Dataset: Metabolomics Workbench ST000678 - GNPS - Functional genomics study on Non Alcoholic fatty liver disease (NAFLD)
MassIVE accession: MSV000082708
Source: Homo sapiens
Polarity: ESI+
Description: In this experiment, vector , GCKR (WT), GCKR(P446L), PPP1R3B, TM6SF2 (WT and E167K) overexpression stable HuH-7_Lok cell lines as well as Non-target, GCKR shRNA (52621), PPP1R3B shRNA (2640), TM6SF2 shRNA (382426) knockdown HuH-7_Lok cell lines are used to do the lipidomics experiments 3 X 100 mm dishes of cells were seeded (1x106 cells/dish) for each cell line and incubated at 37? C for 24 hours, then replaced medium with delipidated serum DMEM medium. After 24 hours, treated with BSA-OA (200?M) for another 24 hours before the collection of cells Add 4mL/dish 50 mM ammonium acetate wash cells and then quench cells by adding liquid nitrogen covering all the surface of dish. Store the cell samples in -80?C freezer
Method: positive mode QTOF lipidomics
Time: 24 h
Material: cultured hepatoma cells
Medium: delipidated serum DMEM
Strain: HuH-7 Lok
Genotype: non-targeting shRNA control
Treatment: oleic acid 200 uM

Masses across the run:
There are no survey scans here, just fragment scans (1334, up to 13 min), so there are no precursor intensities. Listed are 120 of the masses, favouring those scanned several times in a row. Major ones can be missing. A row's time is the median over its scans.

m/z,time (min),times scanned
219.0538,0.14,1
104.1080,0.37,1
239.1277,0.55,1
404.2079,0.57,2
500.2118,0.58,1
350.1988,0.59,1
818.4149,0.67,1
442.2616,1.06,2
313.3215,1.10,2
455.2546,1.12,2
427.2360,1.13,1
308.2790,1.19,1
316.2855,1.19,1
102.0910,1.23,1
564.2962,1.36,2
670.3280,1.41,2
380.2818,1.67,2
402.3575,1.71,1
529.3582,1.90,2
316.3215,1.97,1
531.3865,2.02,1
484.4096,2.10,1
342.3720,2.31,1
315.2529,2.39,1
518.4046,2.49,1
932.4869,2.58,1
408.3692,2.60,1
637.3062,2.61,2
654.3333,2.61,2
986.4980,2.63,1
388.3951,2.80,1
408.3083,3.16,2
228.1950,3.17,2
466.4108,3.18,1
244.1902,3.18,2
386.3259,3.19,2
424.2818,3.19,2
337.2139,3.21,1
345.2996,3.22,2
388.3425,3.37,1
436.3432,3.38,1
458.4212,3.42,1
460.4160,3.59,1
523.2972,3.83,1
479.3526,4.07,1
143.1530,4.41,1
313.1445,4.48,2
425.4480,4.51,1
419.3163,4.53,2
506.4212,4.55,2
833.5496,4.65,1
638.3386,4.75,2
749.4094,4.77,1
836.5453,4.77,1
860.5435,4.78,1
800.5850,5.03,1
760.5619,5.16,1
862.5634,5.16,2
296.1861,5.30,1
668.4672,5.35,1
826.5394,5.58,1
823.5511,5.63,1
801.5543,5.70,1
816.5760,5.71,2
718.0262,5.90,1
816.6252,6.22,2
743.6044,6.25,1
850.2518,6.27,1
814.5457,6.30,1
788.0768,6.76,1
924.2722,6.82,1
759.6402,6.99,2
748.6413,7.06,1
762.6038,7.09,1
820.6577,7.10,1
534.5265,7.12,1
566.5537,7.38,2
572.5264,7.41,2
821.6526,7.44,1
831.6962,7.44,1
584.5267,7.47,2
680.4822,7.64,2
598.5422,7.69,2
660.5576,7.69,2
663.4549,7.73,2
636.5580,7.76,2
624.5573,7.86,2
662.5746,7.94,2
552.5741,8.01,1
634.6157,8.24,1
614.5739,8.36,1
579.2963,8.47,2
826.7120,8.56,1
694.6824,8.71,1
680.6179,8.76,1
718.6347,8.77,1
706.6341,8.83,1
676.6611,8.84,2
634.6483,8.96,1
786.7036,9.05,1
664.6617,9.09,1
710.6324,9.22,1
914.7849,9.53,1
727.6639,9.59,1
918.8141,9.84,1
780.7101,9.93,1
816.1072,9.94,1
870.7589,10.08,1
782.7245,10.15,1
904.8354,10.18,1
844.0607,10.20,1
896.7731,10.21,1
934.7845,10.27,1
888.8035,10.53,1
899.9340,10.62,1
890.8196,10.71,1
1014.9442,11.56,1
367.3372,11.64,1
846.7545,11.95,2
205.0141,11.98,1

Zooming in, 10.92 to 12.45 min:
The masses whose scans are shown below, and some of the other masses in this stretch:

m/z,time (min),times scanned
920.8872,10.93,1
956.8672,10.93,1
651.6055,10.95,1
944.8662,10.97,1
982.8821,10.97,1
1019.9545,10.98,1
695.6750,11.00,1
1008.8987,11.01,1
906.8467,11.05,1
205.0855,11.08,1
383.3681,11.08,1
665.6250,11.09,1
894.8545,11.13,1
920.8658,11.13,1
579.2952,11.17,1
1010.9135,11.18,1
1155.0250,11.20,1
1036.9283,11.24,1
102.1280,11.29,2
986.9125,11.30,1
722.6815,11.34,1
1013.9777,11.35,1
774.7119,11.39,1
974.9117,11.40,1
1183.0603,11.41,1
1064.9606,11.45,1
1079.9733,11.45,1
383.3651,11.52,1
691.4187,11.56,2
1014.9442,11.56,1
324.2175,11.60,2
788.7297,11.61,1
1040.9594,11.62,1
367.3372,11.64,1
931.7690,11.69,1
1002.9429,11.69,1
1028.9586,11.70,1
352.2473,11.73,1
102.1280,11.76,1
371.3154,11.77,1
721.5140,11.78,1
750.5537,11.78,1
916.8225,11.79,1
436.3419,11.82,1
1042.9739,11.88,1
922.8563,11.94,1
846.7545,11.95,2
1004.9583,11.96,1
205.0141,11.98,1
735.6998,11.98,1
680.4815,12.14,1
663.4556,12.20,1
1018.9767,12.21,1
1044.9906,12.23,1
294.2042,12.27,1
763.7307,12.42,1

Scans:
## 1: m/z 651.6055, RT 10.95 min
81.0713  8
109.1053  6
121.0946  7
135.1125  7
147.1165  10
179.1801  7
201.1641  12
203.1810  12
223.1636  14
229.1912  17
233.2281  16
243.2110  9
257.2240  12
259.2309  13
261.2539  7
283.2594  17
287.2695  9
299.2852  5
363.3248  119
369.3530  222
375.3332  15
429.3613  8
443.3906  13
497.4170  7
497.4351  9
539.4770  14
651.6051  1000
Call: Likely the lipid CE 18:1 (C45H78O2, [M+H]+). This scan alone may not settle the call. (p = 0.83).
Peak assignments:
147.1165 C11H15+
201.1641 C15H21+
243.2110 C18H27+
363.3248 C24H43O2+
369.3530 C27H45+
443.3906 C30H51O2+
497.4351 C34H57O2+ (loss of C11H22)
651.6051 C45H79O2+ precursor

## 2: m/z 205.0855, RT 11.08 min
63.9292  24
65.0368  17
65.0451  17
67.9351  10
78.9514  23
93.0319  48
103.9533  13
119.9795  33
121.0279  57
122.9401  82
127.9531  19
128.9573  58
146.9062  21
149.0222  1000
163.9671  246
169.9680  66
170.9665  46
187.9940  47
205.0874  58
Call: Likely Monobutyl phthalate, CCCCOC(=O)c1ccccc1C(=O)O or a close isomer (C12H14O4, [M+H-H2O]+). (p = 0.83).
Peak assignments:
121.0279 C7H5O2+ (loss of C5H8O)
149.0222 C8H5O3+ (loss of C4H8)
205.0874 C12H13O3+ precursor
Chance of each structure for C12H14O4 [M+H-H2O]+:
Monobutyl phthalate, CCCCOC(=O)c1ccccc1C(=O)O, p=0.40
other, p=0.60

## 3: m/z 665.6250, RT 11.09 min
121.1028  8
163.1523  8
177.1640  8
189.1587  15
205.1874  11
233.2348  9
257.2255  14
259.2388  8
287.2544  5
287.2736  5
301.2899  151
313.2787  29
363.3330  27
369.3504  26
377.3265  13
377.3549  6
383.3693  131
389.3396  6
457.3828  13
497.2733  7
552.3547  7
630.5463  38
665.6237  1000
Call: Best ion formula, uncertain: C46H81O2+. (p = 0.84).
Peak assignments:
177.1640 C13H21+
257.2255 C19H29+
301.2899 C22H37+
369.3504 C27H45+
383.3693 C28H47+
665.6237 C46H81O2+ precursor
Chance of each structure for C46H80O2 [M+H]+:
SE 28:1/18:1, CCCCCCCCC=CCCCCCCCC(=O)OC1CCC2(C)C(=CCC3C2CCC2(C)C(C(C)CCC(C)C(C)C)CCC32)C1, p=0.20
CCCCCCCCC=CCCCCCCCC(=O)OC1CCC2(C)C(=CCC3C2CCC2(C)C(C(C)CCCC(C)CC)CCC32)C1, p=0.04
CCCCCCCCC=CCCCCCCCC(=O)OC1=CCC2(C)C(CCC3C2CCC2(C)C(C(C)CCC(C)C(C)C)CCC32)C1, p=0.04
other, p=0.72

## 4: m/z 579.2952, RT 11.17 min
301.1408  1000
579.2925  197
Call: The ion is C32H44NaO8+. This scan alone may not settle the call. (p = 0.91).
Peak assignments:
301.1408 C16H22NaO4+
579.2925 C32H44NaO8+ precursor

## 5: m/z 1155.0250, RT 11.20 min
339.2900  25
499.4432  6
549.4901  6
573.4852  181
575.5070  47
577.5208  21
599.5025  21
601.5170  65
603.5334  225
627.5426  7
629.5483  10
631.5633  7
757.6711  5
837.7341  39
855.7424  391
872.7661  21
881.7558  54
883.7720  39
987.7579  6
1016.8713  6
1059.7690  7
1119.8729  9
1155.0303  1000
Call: Likely formula C73H132O8 ([M+NH4]+, ion C73H136NO8+). (p = 0.80).
Peak assignments:
339.2900 C21H39O3+
837.7341 C55H97O5+
855.7424 C55H99O6+
872.7661 C55H102NO6+
881.7558 C57H101O6+
883.7720 C57H103O6+
1155.0303 C73H136NO8+ precursor
Chance of each structure for C73H132O8 [M+NH4]+:
CCCCCC=CCC=CCCCCCCCC(=O)OC(COC(=O)CCCCCCCC=CCCCCCCCC)COC(=O)CCCCCC(CCCCCCCCC)OC(=O)CCCCCCCC=CCCCCCCCC (in silico), p=0.07
CCCCCC=CCC=CCCCCCCCC(=O)OC(COC(=O)CCCCCCCC=CCCCCCC)COC(=O)CCCCCC(CCCCCCCCCCC)OC(=O)CCCCCCCC=CCCCCCCCC (in silico), p=0.04
CCCCCC=CCC=CCCCCCCCC(=O)OCC(COC(=O)CCCCCCCC=CCC=CCCCCC)OC(=O)CCCC(CCCCCCCCCCCCC)OC(=O)CCCCCCCCCCCCCCC, p=0.04
other, p=0.85

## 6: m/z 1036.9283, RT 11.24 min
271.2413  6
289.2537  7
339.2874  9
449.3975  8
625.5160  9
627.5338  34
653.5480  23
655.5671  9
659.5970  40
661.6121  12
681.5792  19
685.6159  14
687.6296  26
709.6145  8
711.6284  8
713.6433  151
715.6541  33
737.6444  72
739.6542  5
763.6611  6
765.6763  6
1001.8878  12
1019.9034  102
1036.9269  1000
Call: Best ion formula, uncertain: C67H122NO6+.
Peak assignments:
289.2537 C20H33O+
339.2874 C21H39O3+
449.3975 C29H53O3+
625.5160 C41H69O4+
627.5338 C41H71O4+
653.5480 C43H73O4+
655.5671 C43H75O4+
659.5970 C43H79O4+
661.6121 C43H81O4+
681.5792 C45H77O4+
685.6159 C45H81O4+
687.6296 C45H83O4+
709.6145 C47H81O4+
711.6284 C47H83O4+
713.6433 C47H85O4+
737.6444 C49H85O4+
765.6763 C51H89O4+
1001.8878 C67H117O5+ (loss of H2O + NH3)
1019.9034 C67H119O6+ (loss of NH3)
1036.9269 C67H122NO6+ precursor

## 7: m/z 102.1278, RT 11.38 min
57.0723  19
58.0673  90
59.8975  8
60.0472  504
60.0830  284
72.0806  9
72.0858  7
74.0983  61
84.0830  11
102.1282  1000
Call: Best ion formula, uncertain: C6H16N+. Possibly formed in the source.

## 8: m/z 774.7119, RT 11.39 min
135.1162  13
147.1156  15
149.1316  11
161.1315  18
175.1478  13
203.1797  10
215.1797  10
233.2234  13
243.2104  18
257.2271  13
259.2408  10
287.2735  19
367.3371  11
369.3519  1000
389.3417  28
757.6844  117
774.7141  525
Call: Tentatively the lipid CE 26:4 (C53H88O2, [M+NH4]+). (p = 0.65).
Peak assignments:
369.3519 C27H45+
757.6844 C53H89O2+ (loss of NH3)
774.7141 C53H92NO2+ precursor

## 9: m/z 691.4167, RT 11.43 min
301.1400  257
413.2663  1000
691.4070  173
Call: Best ion formula, uncertain: C40H60NaO8+. This scan alone may not settle the call. (p = 0.89).
Peak assignments:
301.1400 C16H22NaO4+

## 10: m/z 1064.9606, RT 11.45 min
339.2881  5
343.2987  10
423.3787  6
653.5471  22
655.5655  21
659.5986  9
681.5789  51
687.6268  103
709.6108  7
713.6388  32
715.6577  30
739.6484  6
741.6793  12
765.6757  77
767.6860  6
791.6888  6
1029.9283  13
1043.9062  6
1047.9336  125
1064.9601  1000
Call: Likely formula C69H122O6 ([M+NH4]+, ion C69H126NO6+). (p = 0.88).
Peak assignments:
339.2881 C21H39O3+
343.2987 C24H39O+
653.5471 C43H73O4+
655.5655 C43H75O4+
659.5986 C43H79O4+
681.5789 C45H77O4+
687.6268 C45H83O4+
709.6108 C47H81O4+
715.6577 C47H87O4+
741.6793 C49H89O4+
765.6757 C51H89O4+
767.6860 C51H91O4+
791.6888 C53H91O4+
1047.9336 C69H123O6+ (loss of NH3)
1064.9601 C69H126NO6+ precursor

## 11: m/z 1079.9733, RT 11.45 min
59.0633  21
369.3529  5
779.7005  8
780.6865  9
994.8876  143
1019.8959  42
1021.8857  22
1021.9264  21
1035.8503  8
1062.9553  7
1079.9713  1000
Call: Best ion formula, uncertain: C69H127N2O6+. This ion alone may not settle the call. (p = 0.73).
Peak assignments:
779.7005 C51H91N2O3+
780.6865 C51H90NO4+
994.8876 C68H116NO3+
1019.8959 C67H119O6+ (loss of C2H8N2)
1021.8857 C65H117N2O6+ (loss of C4H10)
1021.9264 C66H121N2O5+ (loss of C3H6O)
1079.9713 C69H127N2O6+ precursor

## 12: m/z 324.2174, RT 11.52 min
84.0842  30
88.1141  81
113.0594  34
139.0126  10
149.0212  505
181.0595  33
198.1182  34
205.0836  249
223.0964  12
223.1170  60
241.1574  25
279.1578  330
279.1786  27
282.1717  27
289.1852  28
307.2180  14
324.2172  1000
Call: Best ion formula, uncertain: C18H30NO4+. The call may need more than this one scan.

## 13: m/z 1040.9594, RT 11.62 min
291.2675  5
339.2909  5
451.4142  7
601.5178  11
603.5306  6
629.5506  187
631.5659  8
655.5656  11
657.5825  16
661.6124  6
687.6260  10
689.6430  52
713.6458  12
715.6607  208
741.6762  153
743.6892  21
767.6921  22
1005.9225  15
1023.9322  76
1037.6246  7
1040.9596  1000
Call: Likely formula C67H122O6 ([M+NH4]+, ion C67H126NO6+). (p = 0.72).
Peak assignments:
601.5178 C39H69O4+
629.5506 C41H73O4+
655.5656 C43H75O4+
657.5825 C43H77O4+
687.6260 C45H83O4+
689.6430 C45H85O4+
713.6458 C47H85O4+
715.6607 C47H87O4+
741.6762 C49H89O4+
743.6892 C49H91O4+
767.6921 C51H91O4+
1005.9225 C67H121O5+ (loss of H2O + NH3)
1023.9322 C67H123O6+ (loss of NH3)
1040.9596 C67H126NO6+ precursor

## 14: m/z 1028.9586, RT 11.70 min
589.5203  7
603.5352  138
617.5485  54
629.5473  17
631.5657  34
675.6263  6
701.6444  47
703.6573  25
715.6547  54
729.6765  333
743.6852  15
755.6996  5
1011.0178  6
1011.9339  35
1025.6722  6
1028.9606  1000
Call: Likely formula C66H122O6 ([M+NH4]+, ion C66H126NO6+). (p = 0.90).
Peak assignments:
603.5352 C39H71O4+
617.5485 C40H73O4+
629.5473 C41H73O4+
631.5657 C41H75O4+
701.6444 C46H85O4+
703.6573 C46H87O4+
715.6547 C47H87O4+
729.6765 C48H89O4+
1011.9339 C66H123O6+ (loss of NH3)
1028.9606 C66H126NO6+ precursor

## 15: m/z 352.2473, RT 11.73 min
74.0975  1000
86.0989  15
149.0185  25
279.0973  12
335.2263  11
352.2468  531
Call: Best ion formula, uncertain: C20H34NO4+. This scan alone may not settle the call.

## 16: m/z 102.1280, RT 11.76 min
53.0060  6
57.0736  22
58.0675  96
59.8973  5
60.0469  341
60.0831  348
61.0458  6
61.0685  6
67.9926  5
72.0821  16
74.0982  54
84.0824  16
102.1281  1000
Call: Best ion formula, uncertain: C6H16N+.

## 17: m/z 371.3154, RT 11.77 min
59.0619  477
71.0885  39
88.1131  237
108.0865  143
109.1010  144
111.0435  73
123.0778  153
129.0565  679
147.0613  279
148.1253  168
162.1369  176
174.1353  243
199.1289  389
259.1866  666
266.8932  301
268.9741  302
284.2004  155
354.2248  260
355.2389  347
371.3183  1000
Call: The ion is C22H43O4+. This scan alone may not settle the call.

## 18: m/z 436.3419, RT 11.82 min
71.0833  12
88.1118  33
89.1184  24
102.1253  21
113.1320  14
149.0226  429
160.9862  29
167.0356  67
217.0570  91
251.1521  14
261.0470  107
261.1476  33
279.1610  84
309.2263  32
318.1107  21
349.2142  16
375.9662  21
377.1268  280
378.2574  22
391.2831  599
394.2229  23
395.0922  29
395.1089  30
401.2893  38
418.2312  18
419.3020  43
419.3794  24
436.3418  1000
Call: Likely formula C26H42O4 ([M+NH4]+, ion C26H46NO4+). This scan alone may not settle the call. (p = 0.86).
Peak assignments:
149.0226 C8H5O3+
391.2831 C24H39O4+ (loss of C2H7N)
436.3418 C26H46NO4+ precursor

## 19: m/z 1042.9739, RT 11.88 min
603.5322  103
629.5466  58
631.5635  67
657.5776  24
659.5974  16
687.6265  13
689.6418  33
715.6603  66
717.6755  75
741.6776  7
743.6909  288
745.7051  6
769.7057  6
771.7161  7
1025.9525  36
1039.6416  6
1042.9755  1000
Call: Best ion formula, uncertain: C67H128NO6+.
Peak assignments:
603.5322 C39H71O4+
629.5466 C41H73O4+
631.5635 C41H75O4+
657.5776 C43H77O4+
659.5974 C43H79O4+
687.6265 C45H83O4+
689.6418 C45H85O4+
715.6603 C47H87O4+
717.6755 C47H89O4+
743.6909 C49H91O4+
1025.9525 C67H125O6+ (loss of NH3)
1042.9755 C67H128NO6+ precursor

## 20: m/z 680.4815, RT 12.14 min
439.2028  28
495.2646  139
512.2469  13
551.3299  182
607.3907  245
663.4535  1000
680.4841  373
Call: Likely Tris(2,4-di-tert-butylphenyl)phosphate, CC(C)(C)c1ccc(OP(=O)(Oc2ccc(C(C)(C)C)cc2C(C)(C)C)Oc2ccc(C(C)(C)C)cc2C(C)(C)C)c(C(C)(C)C)c1 or a close isomer (C42H63O4P, [M+NH4]+). (p = 0.78).
Peak assignments:
495.2646 C30H40O4P+ (loss of C12H27N)
551.3299 C34H48O4P+ (loss of C8H19N)
607.3907 C38H56O4P+ (loss of C4H11N)
663.4535 C42H64O4P+ (loss of NH3)
680.4841 C42H67NO4P+ precursor
Chance of each structure for C42H63O4P [M+NH4]+:
Tris(2,4-di-tert-butylphenyl)phosphate, CC(C)(C)c1ccc(OP(=O)(Oc2ccc(C(C)(C)C)cc2C(C)(C)C)Oc2ccc(C(C)(C)C)cc2C(C)(C)C)c(C(C)(C)C)c1, p=0.36
tris(3,5-ditert-butylphenyl) phosphate, CC(C)(C)c1cc(OP(=O)(Oc2cc(C(C)(C)C)cc(C(C)(C)C)c2)Oc2cc(C(C)(C)C)cc(C(C)(C)C)c2)cc(C(C)(C)C)c1, p=0.04
other, p=0.60

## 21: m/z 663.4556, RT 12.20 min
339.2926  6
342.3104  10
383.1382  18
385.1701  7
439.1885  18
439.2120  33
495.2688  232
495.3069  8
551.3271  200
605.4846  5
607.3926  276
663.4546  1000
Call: Elutes with scan 20, and together they fit one molecule, C42H63O4P, as [M+NH4]+ there and [M+H]+ here. Tentatively Tris(2,4-di-tert-butylphenyl)phosphate, CC(C)(C)c1ccc(OP(=O)(Oc2ccc(C(C)(C)C)cc2C(C)(C)C)Oc2ccc(C(C)(C)C)cc2C(C)(C)C)c(C(C)(C)C)c1 or a related isomer (C42H63O4P, [M+H]+). (p = 0.69).
Peak assignments:
383.1382 C22H24O4P+
551.3271 C34H48O4P+ (loss of C8H16)
607.3926 C38H56O4P+ (loss of C4H8)
663.4546 C42H64O4P+ precursor
Chance of each structure for C42H63O4P [M+H]+:
Tris(2,4-di-tert-butylphenyl)phosphate, CC(C)(C)c1ccc(OP(=O)(Oc2ccc(C(C)(C)C)cc2C(C)(C)C)Oc2ccc(C(C)(C)C)cc2C(C)(C)C)c(C(C)(C)C)c1, p=0.37
tris(3,5-ditert-butylphenyl) phosphate, CC(C)(C)c1cc(OP(=O)(Oc2cc(C(C)(C)C)cc(C(C)(C)C)c2)Oc2cc(C(C)(C)C)cc(C(C)(C)C)c2)cc(C(C)(C)C)c1, p=0.08
tris(2,5-ditert-butylphenyl) phosphate, CC(C)(C)c1ccc(C(C)(C)C)c(OP(=O)(Oc2cc(C(C)(C)C)ccc2C(C)(C)C)Oc2cc(C(C)(C)C)ccc2C(C)(C)C)c1, p=0.06
tris(3,4-ditert-butylphenyl) phosphate, CC(C)(C)c1ccc(OP(=O)(Oc2ccc(C(C)(C)C)c(C(C)(C)C)c2)Oc2ccc(C(C)(C)C)c(C(C)(C)C)c2)cc1C(C)(C)C, p=0.05
tris(2,3-ditert-butylphenyl) phosphate, CC(C)(C)c1cccc(OP(=O)(Oc2cccc(C(C)(C)C)c2C(C)(C)C)Oc2cccc(C(C)(C)C)c2C(C)(C)C)c1C(C)(C)C, p=0.04
other, p=0.40

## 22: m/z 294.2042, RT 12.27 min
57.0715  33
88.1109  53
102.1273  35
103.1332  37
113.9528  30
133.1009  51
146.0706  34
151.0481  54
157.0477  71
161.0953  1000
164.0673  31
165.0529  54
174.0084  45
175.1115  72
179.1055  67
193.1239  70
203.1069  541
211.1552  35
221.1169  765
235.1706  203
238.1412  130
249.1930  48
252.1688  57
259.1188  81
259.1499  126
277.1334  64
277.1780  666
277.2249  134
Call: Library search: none. Formula: undetermined. Precursor loses NH3 to 277.1780, C4H8 to 238.1412. Fragments with one fitting formula: 133.1009 C10H13+.

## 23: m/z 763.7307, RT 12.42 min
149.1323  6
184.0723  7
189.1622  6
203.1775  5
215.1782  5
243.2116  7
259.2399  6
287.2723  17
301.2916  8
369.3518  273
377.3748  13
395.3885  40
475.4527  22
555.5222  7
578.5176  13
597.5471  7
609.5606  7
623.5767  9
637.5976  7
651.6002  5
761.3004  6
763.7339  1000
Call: Likely the lipid CE 26:1 (C53H94O2, [M+H]+). (p = 0.83).
Peak assignments:
287.2723 C21H35+
369.3518 C27H45+
395.3885 C26H51O2+
475.4527 C32H59O2+
763.7339 C53H95O2+ precursor

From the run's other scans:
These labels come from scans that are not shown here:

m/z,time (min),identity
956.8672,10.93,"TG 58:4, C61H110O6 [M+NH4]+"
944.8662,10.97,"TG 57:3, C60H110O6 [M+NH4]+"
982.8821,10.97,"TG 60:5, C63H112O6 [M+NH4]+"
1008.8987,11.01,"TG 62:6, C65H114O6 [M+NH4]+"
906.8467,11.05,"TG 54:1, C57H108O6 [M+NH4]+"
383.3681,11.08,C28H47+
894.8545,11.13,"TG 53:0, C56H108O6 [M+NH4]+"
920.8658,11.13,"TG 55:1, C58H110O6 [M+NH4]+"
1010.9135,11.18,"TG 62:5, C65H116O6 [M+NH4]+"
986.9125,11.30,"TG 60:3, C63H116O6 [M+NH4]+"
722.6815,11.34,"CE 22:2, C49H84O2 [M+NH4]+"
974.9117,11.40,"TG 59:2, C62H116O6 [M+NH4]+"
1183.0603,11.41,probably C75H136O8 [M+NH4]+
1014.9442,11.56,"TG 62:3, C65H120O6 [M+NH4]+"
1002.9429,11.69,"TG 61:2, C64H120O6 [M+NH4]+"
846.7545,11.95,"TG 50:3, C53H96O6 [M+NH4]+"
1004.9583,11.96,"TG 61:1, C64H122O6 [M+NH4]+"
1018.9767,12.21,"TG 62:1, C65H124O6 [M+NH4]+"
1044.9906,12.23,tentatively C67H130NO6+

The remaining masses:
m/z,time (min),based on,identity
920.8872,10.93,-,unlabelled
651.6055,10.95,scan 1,"likely CE 18:1, C45H78O2 [M+H]+"
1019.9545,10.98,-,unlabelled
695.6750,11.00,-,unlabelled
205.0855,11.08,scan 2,"likely Monobutyl phthalate or an isomer, C12H14O4 [M+H-H2O]+, usually a lab contaminant"
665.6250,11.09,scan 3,tentatively C46H81O2+
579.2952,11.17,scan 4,probably C32H44NaO8+
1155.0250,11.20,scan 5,probably C73H132O8 [M+NH4]+
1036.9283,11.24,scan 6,tentatively C67H122NO6+
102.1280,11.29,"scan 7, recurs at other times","tentatively C6H16N+ (perhaps background, or a peak's tail)"
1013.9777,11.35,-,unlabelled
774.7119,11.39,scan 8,"tentatively CE 26:4, C53H88O2 [M+NH4]+"
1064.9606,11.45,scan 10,probably C69H122O6 [M+NH4]+
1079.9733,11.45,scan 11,tentatively C69H127N2O6+
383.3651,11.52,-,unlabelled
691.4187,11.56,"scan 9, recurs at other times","tentatively C40H60NaO8+ (perhaps background, or a peak's tail)"
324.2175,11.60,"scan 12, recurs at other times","tentatively C18H30NO4+ (perhaps background, or a peak's tail)"
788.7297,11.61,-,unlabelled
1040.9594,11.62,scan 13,probably C67H122O6 [M+NH4]+
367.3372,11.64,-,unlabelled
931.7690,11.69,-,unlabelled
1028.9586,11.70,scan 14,probably C66H122O6 [M+NH4]+
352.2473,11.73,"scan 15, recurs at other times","tentatively C20H34NO4+ (perhaps background, or a peak's tail)"
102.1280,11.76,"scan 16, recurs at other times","tentatively C6H16N+ (perhaps background, or a peak's tail)"
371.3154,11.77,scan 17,probably C22H43O4+
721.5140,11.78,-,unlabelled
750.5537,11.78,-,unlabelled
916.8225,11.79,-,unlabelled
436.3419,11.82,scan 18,probably C26H42O4 [M+NH4]+
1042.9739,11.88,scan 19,tentatively C67H128NO6+
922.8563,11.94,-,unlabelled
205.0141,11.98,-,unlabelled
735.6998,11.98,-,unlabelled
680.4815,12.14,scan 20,"likely Tris(2,4-di-tert-butylphenyl)phosphate or an isomer, C42H63O4P [M+NH4]+, usually a lab contaminant"
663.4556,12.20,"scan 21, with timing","probably [M+H]+ of the molecule that gives 680.4815 (likely Tris(2,4-di-tert-butylphenyl)phosphate or an isomer), usually a lab contaminant"
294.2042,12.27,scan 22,unlabelled
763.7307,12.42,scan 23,"likely CE 26:1, C53H94O2 [M+H]+"

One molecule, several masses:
- At 12.14 min, 2 masses probably come from one molecule, likely Tris(2,4-di-tert-butylphenyl)phosphate or an isomer (C42H63O4P), usually a lab contaminant: 680.4815 [M+NH4]+ and 663.4556 [M+H]+.